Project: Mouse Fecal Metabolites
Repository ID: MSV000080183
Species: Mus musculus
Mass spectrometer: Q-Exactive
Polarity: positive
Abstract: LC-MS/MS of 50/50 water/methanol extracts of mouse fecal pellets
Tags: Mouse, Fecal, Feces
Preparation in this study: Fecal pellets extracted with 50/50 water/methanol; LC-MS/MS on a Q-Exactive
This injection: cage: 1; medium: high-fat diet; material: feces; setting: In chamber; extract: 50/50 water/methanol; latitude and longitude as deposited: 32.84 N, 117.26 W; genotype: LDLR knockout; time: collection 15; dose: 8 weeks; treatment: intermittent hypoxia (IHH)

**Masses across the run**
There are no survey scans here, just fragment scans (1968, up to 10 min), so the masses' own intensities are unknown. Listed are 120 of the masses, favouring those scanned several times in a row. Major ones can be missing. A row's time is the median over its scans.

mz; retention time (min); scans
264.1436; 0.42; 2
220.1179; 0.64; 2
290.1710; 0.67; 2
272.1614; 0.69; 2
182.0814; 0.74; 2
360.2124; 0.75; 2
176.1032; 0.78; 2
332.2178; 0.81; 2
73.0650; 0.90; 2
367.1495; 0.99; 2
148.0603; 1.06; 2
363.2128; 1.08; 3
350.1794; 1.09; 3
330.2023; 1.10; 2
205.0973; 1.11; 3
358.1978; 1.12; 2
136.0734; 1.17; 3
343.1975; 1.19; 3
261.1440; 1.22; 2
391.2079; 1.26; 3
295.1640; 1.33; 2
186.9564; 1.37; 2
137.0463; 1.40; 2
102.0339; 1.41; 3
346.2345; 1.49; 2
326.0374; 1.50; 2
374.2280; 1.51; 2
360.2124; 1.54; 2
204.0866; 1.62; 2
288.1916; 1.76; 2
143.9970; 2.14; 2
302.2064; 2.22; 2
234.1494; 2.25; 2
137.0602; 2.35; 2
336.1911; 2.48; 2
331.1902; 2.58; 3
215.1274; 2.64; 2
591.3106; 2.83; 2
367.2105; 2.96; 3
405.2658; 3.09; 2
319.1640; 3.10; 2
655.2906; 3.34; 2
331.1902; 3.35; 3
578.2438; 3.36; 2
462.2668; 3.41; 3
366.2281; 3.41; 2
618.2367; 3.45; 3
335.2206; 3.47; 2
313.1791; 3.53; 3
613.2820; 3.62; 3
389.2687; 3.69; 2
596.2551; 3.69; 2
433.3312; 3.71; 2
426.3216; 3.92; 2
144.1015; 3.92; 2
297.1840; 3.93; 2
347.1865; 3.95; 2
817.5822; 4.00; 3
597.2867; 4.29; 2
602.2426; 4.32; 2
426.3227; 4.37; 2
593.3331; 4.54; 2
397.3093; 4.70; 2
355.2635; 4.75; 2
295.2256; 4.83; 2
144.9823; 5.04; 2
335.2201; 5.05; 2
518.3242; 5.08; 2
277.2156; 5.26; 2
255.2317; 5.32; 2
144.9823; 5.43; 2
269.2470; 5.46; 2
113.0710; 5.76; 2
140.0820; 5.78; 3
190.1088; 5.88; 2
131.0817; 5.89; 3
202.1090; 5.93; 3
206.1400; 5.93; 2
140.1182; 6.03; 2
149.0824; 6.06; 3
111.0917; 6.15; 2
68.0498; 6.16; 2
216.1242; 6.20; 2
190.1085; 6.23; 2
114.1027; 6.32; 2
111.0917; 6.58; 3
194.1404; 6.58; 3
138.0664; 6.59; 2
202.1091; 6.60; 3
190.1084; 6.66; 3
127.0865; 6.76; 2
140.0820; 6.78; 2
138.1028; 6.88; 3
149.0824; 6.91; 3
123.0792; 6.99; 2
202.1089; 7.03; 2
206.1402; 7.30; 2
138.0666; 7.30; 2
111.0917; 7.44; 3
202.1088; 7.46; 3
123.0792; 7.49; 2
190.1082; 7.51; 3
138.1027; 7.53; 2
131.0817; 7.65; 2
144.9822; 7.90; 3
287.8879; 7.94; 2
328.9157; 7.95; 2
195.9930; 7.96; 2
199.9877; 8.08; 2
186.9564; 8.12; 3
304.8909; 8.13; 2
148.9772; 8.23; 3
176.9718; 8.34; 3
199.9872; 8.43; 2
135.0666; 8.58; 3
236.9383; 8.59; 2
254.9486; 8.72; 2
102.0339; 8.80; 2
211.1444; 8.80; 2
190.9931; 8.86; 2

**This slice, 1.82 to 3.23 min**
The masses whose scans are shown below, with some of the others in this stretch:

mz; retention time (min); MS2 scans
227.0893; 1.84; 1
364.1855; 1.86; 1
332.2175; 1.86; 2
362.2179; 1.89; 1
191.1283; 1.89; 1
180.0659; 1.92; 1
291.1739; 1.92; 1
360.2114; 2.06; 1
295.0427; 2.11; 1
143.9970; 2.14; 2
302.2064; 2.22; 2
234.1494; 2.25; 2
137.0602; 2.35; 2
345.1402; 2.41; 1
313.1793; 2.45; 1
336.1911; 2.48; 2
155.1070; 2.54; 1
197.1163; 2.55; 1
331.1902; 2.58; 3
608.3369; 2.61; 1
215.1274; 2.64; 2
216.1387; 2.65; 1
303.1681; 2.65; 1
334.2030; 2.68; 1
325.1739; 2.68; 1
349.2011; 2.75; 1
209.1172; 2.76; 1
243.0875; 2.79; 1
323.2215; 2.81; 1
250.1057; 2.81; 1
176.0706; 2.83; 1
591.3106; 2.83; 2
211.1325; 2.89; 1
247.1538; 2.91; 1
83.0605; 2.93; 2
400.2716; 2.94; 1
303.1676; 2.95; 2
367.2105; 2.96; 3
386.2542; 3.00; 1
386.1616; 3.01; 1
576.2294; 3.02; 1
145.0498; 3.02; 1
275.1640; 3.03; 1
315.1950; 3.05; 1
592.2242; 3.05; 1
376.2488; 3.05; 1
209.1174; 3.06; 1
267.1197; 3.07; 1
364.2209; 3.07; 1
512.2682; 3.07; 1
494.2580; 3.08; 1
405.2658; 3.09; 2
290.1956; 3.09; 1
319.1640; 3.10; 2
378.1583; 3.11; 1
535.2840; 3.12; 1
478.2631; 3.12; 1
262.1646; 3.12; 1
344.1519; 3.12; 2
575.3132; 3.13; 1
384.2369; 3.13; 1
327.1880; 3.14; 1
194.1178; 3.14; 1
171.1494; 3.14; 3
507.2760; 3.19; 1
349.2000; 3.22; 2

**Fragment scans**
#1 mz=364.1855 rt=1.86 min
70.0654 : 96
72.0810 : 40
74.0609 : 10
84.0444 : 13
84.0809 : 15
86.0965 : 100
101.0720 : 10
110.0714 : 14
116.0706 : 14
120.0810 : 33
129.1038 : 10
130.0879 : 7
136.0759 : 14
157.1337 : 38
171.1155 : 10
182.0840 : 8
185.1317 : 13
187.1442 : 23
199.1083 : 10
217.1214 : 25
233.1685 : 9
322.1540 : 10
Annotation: Ion formula C16H27N3NaO5+; adduct and structure open. Another ion of the same compound would help confirm this.
Peaks:
217.1214 = C14H17O2+
199.1083 = C9H15N2O3+ loss of C7H12NNaO2
187.1442 = C9H19N2O2+ loss of C7H8NNaO3
185.1317 = C14H17+
157.1337 = C8H17N2O+
136.0759 = C8H10NO+
120.0810 = C8H10N+
116.0706 = C5H10NO2+
110.0714 = C5H8N3+
101.0720 = C4H9N2O+
86.0965 = C5H12N+
84.0809 = C5H10N+
84.0444 = C4H6NO+
74.0609 = C3H8NO+
72.0810 = C4H10N+
70.0654 = C4H8N+

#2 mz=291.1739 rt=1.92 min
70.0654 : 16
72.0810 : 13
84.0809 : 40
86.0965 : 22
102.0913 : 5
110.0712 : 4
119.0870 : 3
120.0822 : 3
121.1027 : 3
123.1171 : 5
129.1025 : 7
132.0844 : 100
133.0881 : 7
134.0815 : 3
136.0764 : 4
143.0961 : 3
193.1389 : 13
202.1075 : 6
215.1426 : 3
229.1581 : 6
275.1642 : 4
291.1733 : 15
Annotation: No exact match. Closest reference: Met-Leu, CSCCC(N)C(=O)NC(CC(C)C)C(=O)O ([M+H]+ 263.1424), shifted by +28.0313 (+C2H4). 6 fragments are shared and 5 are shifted. That gives C13H26N2O3S ([M+H]+). The scaffold is a hypothesis.
Peaks:
291.1733 = precursor
132.0844 = C6H14NS+ loss of C7H13NO3
102.0913 = C5H12NO+ loss of C8H15NO2S
86.0965 = C5H12N+
84.0809 = C5H10N+
70.0654 = C4H8N+

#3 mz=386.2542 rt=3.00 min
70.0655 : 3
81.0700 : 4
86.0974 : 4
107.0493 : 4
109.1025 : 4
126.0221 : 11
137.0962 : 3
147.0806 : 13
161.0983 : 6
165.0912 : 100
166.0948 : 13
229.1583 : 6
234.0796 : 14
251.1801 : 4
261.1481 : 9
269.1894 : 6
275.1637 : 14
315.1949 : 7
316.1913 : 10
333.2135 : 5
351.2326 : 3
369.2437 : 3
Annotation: Ion C20H36NO6+, likely [M+NH4]+ of C20H32O6; structure open. A better scan would help confirm this.
Peaks:
316.1913 = C19H26NO3+
315.1949 = C20H27O3+
275.1637 = C17H23O3+
269.1894 = C19H25O+
165.0912 = C10H13O2+
147.0806 = C10H11O+
81.0700 = C6H9+

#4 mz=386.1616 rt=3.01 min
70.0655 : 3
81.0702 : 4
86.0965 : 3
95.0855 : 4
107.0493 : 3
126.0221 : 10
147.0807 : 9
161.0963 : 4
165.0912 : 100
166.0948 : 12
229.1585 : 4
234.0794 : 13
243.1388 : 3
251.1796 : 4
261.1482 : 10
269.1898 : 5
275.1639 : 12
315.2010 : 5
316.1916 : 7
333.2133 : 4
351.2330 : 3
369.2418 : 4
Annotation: [M+H]+ of C18H27NO6S; best candidate, uncertain: alpha-CEHC taurine, Cc1c(C)c2c(c(C)c1O)CCC(C)(CCC(=O)NCCS(=O)(=O)O)O2.
Peaks:
275.1639 = C17H23O3+ loss of CH5NO3S
261.1482 = C16H21O3+ loss of C2H7NO3S
234.0794 = C9H16NO4S+ loss of C9H12O2
229.1585 = C16H21O+ loss of C2H7NO5S
165.0912 = C10H13O2+
161.0963 = C11H13O+
147.0807 = C10H11O+
126.0221 = C2H8NO3S+
Ranked candidates for C18H27NO6S [M+H]+:
alpha-CEHC taurine, Cc1c(C)c2c(c(C)c1O)CCC(C)(CCC(=O)NCCS(=O)(=O)O)O2: 0.65
other: 0.35

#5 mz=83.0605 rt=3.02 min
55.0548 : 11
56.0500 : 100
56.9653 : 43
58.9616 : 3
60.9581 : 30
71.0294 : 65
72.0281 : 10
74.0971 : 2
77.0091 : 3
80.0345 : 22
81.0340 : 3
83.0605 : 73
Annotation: Ion formula C4H7N2+; adduct and structure open. A better scan would help confirm this.

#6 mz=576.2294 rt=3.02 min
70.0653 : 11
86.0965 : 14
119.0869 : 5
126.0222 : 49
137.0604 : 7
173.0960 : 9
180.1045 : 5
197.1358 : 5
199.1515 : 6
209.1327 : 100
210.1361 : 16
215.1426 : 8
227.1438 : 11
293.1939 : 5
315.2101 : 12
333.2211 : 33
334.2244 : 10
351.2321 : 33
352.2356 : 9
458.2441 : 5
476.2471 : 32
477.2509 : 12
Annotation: Ion formula probably C26H42NO9S2+.
Peaks:
476.2471 = C26H38NO5S+
351.2321 = C24H31O2+
333.2211 = C24H29O+
315.2101 = C24H27+
293.1939 = C18H29OS+
227.1438 = C16H19O+
215.1426 = C15H19O+
209.1327 = C16H17+
199.1515 = C12H23S+
197.1358 = C12H21S+
180.1045 = C7H18NO2S+
173.0960 = C12H13O+
137.0604 = C8H9O2+
126.0222 = C2H8NO3S+
86.0965 = C5H12N+
70.0653 = C4H8N+

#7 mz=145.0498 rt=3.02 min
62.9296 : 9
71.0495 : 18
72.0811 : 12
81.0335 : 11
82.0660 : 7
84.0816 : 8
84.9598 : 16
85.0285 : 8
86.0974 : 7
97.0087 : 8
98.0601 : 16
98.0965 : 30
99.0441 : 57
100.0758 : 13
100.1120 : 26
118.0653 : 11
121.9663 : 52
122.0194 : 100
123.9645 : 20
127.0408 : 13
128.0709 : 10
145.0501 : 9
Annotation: Ion formula C6H9O4+; adduct and structure open. Some main peaks are unassigned, so the spectrum may be mixed.

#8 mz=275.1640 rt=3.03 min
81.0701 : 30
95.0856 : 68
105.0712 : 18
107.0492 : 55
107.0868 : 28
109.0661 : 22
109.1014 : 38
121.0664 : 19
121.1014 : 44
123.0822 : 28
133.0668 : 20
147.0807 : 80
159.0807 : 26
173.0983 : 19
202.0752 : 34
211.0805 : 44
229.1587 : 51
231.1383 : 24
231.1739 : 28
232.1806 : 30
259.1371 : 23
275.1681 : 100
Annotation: Losses from the precursor: CO2 to 231.1739, CH2O2 to 229.1587. Tentative formulas, best first: C17H23O3+ 0.71. Assuming C17H23O3+: peaks explained: 231.1739 C16H23O+, 231.1383 C15H19O2+, 229.1587 C16H21O+, 159.0807 C11H11O+, 147.0807 C10H11O+, 121.1014 C9H13+, 109.1014 C8H13+, 107.0492 C7H7O+, 95.0856 C7H11+, 81.0701 C6H9+. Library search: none.

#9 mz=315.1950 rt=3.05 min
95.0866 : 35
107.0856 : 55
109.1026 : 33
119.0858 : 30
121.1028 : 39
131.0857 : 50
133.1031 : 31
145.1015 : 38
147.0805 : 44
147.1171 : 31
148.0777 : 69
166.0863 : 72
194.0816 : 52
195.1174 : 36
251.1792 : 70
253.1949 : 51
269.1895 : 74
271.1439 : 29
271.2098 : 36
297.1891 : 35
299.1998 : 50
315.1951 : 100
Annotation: Losses from the precursor: CH2O2 to 269.1895, CH2O2 + H2O to 251.1792. Fragments with one fitting formula: 147.1171 C11H15+, 145.1015 C11H13+, 131.0857 C10H11+, 119.0858 C9H11+, 107.0856 C8H11+. No formula scored well. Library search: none.

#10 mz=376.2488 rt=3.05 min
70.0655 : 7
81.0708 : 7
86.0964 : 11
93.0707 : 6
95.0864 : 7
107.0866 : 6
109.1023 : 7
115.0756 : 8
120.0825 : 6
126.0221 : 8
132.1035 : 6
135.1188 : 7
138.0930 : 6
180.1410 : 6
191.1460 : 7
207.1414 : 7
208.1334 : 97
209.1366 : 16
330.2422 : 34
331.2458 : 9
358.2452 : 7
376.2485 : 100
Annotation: Ion formula probably C22H34NO4+. A better scan would help confirm this.
Peaks:
376.2485 = precursor
330.2422 = C21H32NO2+ loss of CH2O2
208.1334 = C12H18NO2+ loss of C10H16O2
115.0756 = C6H11O2+
95.0864 = C7H11+
93.0707 = C7H9+
86.0964 = C5H12N+
81.0708 = C6H9+
70.0655 = C4H8N+

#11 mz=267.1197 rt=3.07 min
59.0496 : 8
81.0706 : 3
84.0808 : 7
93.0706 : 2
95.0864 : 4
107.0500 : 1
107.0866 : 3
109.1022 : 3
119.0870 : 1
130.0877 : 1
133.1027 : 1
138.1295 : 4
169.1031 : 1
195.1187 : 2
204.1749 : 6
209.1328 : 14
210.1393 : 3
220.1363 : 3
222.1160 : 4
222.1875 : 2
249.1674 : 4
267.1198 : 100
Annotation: Fragments with one fitting formula: 93.0706 C7H9+, 84.0808 C5H10N+, 81.0706 C6H9+, 59.0496 C3H7O+. Possible markers: 84.0808 (lysine or pipecolate immonium). No formula scored well. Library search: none.

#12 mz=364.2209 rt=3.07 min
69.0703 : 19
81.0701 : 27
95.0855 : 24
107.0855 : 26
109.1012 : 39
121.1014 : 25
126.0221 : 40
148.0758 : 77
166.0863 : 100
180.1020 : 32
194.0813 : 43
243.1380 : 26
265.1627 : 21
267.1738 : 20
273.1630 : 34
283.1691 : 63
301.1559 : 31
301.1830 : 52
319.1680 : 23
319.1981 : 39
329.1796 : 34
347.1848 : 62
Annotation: Likely calcium adduct ion: CaC16H38NO3S+.

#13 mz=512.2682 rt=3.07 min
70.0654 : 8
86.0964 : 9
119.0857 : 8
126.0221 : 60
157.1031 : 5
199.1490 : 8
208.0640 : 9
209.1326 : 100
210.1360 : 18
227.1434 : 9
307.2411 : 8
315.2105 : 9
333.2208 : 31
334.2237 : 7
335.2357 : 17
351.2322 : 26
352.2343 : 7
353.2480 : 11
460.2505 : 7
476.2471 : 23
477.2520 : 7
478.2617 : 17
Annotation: Ion formula probably C26H42NO7S+.
Peaks:
476.2471 = C26H38NO5S+ loss of 2 H2O
353.2480 = C24H33O2+
351.2322 = C24H31O2+
335.2357 = C24H31O+
333.2208 = C24H29O+
315.2105 = C24H27+
307.2411 = C23H31+
227.1434 = C16H19O+
209.1326 = C16H17+
208.0640 = C7H14NO4S+
199.1490 = C15H19+
126.0221 = C2H8NO3S+
119.0857 = C9H11+
86.0964 = C5H12N+
70.0654 = C4H8N+

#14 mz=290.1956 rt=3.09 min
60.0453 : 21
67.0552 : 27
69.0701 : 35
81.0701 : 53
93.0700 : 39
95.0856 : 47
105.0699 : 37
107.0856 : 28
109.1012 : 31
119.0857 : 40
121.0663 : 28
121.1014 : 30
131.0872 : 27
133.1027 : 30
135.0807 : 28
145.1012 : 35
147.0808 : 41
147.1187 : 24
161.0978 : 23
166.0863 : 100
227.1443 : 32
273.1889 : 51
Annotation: Ion formula probably C14H28NO5+. A better scan would help confirm this.
Peaks:
147.0808 = C10H11O+
145.1012 = C11H13+
135.0807 = C9H11O+
121.1014 = C9H13+
119.0857 = C9H11+
109.1012 = C8H13+ loss of C6H15NO5
107.0856 = C8H11+
105.0699 = C8H9+
95.0856 = C7H11+ loss of C7H17NO5
93.0700 = C7H9+
81.0701 = C6H9+
69.0701 = C5H9+
67.0552 = C5H7+

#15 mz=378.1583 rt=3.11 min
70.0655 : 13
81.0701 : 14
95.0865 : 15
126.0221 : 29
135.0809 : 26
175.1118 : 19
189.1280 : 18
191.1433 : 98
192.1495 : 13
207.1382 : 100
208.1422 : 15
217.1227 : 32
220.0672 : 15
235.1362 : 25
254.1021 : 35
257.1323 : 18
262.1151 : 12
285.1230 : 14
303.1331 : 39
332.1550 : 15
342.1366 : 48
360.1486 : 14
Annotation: Ion formula probably C16H28NO7S+.
Peaks:
360.1486 = C16H26NO6S+ loss of H2O
342.1366 = C16H24NO5S+ loss of 2 H2O
254.1021 = C12H16NO5+
235.1362 = C11H23O3S+ loss of C5H5NO4
217.1227 = C14H17O2+
207.1382 = C13H19O2+ loss of C3H9NO5S
191.1433 = C13H19O+ loss of C3H9NO6S
189.1280 = C13H17O+
175.1118 = C12H15O+
135.0809 = C9H11O+
126.0221 = C2H8NO3S+
95.0865 = C7H11+
81.0701 = C6H9+
70.0655 = C4H8N+

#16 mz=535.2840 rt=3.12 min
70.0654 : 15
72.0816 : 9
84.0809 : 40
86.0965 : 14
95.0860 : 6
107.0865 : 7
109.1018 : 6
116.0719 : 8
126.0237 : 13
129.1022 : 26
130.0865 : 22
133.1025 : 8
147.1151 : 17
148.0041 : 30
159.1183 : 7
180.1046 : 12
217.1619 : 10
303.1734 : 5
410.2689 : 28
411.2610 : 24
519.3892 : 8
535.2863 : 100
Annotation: Ion formula C28H43N2O6S+; adduct and structure open. Another ion of the same compound would help confirm this.
Peaks:
535.2863 = precursor
410.2689 = C26H36NO3+ loss of C2H7NO3S
303.1734 = C14H27N2O3S+
217.1619 = C12H25OS+
180.1046 = C7H18NO2S+
130.0865 = C6H12NO2+
129.1022 = C6H13N2O+
109.1018 = C8H13+
107.0865 = C8H11+
95.0860 = C7H11+
86.0965 = C5H12N+
84.0809 = C5H10N+
72.0816 = C4H10N+
70.0654 = C4H8N+

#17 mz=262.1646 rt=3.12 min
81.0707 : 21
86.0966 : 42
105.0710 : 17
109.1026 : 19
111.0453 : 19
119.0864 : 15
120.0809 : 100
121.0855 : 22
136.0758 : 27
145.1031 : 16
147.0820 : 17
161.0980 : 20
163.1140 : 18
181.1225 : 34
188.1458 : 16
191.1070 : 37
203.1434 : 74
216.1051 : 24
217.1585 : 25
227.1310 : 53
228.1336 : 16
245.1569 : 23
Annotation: Ion formula C12H24NO5+; adduct and structure open. A better scan would help confirm this.

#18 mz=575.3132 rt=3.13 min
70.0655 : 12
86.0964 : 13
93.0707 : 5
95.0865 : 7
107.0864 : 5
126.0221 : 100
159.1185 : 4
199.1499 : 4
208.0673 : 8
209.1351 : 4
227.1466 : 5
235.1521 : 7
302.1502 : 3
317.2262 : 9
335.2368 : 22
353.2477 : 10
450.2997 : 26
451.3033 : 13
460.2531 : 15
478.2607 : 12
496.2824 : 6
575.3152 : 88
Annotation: Fragments with one fitting formula: 93.0707 C7H9+, 86.0964 C5H12N+, 70.0655 C4H8N+. No formula scored well. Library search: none.

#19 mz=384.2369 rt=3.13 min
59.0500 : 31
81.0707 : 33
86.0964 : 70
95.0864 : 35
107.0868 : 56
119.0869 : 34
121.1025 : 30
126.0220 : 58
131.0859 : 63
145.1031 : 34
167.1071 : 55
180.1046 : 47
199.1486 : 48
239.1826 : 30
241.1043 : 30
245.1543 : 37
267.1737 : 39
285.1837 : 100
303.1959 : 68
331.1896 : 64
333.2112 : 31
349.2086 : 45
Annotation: Ion formula C20H34NO6+; adduct and structure open.

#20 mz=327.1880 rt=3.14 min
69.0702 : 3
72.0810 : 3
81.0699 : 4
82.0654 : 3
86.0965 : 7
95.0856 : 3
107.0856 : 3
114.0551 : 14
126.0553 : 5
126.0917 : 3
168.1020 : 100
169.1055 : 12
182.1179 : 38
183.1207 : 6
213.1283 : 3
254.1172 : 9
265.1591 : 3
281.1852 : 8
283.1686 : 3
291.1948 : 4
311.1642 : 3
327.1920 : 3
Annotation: Fragments with one fitting formula: 114.0551 C5H8NO2+, 86.0965 C5H12N+. No formula scored well. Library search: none.

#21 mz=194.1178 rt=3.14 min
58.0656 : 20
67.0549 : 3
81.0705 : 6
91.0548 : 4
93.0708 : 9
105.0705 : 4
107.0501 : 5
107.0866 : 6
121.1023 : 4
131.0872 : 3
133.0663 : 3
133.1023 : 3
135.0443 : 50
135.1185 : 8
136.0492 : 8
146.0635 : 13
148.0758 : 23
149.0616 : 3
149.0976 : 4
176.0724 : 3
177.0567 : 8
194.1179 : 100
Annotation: Ion C11H16NO2+, likely [M+H]+ of C11H15NO2; structure open.
Peaks:
194.1179 = precursor
148.0758 = C9H10NO+ loss of C2H6O
135.0443 = C8H7O2+ loss of C3H9N
107.0501 = C7H7O+ loss of C4H9NO
105.0705 = C8H9+ loss of C3H7NO2
93.0708 = C7H9+ loss of C4H7NO2
91.0548 = C7H7+ loss of C4H9NO2
81.0705 = C6H9+ loss of C5H7NO2
67.0549 = C5H7+ loss of C6H9NO2
58.0656 = C3H8N+ loss of C8H8O2

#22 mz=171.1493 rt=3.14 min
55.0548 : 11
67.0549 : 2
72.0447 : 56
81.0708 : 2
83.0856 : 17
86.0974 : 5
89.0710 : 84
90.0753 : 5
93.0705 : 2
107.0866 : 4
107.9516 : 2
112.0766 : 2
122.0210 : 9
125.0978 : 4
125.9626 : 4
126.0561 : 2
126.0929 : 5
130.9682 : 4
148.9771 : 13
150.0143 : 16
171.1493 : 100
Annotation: [M+H]+ of C9H18N2O; best candidate, uncertain: 3-Cyclohexyl-1,1-dimethylurea, CN(C)C(=O)NC1CCCCC1.
Peaks:
171.1493 = precursor
107.0866 = C8H11+
89.0710 = C3H9N2O+ loss of C6H10
86.0974 = C5H12N+ loss of C4H7NO
83.0856 = C6H11+ loss of C3H8N2O
72.0447 = C3H6NO+ loss of C6H13N
55.0548 = C4H7+ loss of C5H12N2O
Ranked candidates for C9H18N2O [M+H]+:
3-Cyclohexyl-1,1-dimethylurea, CN(C)C(=O)NC1CCCCC1: 0.62
other: 0.38

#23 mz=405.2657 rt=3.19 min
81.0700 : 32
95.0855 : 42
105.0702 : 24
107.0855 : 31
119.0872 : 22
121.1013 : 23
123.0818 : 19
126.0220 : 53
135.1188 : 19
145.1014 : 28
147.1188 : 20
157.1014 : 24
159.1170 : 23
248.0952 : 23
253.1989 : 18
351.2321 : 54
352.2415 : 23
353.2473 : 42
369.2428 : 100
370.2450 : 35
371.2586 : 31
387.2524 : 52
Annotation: Fragments with one fitting formula: 159.1170 C12H15+, 157.1014 C12H13+, 145.1014 C11H13+, 121.1013 C9H13+, 107.0855 C8H11+, 105.0702 C8H9+, 95.0855 C7H11+, 81.0700 C6H9+. No formula scored well. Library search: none.

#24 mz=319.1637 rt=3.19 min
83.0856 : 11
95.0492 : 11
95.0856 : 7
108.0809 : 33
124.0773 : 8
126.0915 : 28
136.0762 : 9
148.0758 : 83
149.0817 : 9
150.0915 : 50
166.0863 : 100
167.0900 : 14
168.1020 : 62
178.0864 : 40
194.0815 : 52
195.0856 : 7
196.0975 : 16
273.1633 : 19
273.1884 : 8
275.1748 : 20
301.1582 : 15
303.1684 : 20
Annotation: Ion C17H23N2O4+, likely [M+H]+ of C17H22N2O4; structure open.
Peaks:
275.1748 = C16H23N2O2+ loss of CO2
196.0975 = C10H14NO3+ loss of C7H9NO
194.0815 = C10H12NO3+ loss of C7H11NO
178.0864 = C10H12NO2+ loss of C7H11NO2
168.1020 = C9H14NO2+ loss of C8H9NO2
166.0863 = C9H12NO2+ loss of C8H11NO2
150.0915 = C9H12NO+ loss of C8H11NO3
148.0758 = C9H10NO+ loss of C8H13NO3
136.0762 = C8H10NO+ loss of C9H13NO3
126.0915 = C7H12NO+ loss of C10H11NO3
108.0809 = C7H10N+
95.0856 = C7H11+
95.0492 = C6H7O+
83.0856 = C6H11+

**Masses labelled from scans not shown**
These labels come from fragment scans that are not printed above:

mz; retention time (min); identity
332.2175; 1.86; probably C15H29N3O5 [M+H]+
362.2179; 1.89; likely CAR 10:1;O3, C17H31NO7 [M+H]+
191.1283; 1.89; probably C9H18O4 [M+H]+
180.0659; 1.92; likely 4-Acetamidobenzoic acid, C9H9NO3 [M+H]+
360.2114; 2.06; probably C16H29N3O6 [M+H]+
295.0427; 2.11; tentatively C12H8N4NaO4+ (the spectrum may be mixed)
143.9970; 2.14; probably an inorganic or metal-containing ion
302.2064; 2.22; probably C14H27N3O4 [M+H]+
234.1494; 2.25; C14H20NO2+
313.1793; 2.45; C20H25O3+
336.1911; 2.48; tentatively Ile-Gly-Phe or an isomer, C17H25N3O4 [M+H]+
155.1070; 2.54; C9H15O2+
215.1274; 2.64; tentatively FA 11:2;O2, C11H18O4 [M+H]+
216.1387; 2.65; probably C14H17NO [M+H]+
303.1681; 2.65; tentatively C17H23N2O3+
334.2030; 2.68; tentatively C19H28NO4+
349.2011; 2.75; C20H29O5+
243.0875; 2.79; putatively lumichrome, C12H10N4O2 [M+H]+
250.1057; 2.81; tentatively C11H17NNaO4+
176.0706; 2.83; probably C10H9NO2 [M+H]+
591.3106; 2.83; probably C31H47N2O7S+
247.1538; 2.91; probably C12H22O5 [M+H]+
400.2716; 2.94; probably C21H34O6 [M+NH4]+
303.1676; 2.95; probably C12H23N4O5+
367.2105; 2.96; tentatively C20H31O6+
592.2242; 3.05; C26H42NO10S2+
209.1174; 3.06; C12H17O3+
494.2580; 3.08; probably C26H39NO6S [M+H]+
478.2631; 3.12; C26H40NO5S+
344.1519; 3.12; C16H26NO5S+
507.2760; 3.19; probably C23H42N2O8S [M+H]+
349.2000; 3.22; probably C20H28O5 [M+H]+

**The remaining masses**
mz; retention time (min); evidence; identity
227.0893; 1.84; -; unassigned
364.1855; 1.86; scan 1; probably C16H27N3NaO5+
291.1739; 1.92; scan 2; probably C13H26N2O3S [M+H]+
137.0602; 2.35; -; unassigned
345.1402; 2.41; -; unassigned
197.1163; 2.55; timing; probably [M+H-H2O]+ of the molecule that gives 215.1274 (tentatively FA 11:2;O2)
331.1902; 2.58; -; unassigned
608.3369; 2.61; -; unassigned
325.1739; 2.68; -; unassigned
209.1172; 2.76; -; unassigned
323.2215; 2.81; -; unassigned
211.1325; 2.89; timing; probably [M+H-2H2O]+ of the molecule that gives 247.1538 (C12H22O5)
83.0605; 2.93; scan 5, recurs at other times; probably C4H7N2+ (perhaps background, or a peak's tail)
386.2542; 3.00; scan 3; probably C20H32O6 [M+NH4]+
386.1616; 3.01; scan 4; tentatively alpha-CEHC taurine, C18H27NO6S [M+H]+
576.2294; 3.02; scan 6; tentatively C26H42NO9S2+
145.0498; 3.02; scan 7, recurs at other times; probably C6H9O4+ (the spectrum may be mixed) (perhaps background, or a peak's tail)
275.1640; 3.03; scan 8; unassigned
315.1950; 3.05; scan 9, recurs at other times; unassigned (perhaps background, or a peak's tail)
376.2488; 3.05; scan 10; tentatively C22H34NO4+
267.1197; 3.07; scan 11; unassigned
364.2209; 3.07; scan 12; probably a calcium adduct ion
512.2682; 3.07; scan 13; tentatively C26H42NO7S+
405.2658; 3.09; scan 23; unassigned
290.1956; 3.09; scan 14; tentatively C14H28NO5+
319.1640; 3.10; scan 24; probably C17H22N2O4 [M+H]+
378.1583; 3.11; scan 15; tentatively C16H28NO7S+
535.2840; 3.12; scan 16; probably C28H43N2O6S+
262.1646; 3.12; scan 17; probably C12H24NO5+
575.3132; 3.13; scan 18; unassigned
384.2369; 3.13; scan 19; probably C20H34NO6+
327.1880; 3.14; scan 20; unassigned
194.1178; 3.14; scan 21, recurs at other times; probably C11H15NO2 [M+H]+ (perhaps background, or a peak's tail)
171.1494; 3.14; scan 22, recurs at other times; tentatively 3-Cyclohexyl-1,1-dimethylurea, C9H18N2O [M+H]+ (perhaps background, or a peak's tail)

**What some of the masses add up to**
- At 2.64 min, 2 masses probably come from one molecule, tentatively FA 11:2;O2 (C11H18O4): 215.1274 [M+H]+ and 197.1163 [M+H-H2O]+.
- At 2.91 min, 2 masses probably come from one molecule, C12H22O5: 247.1538 [M+H]+ and 211.1325 [M+H-2H2O]+.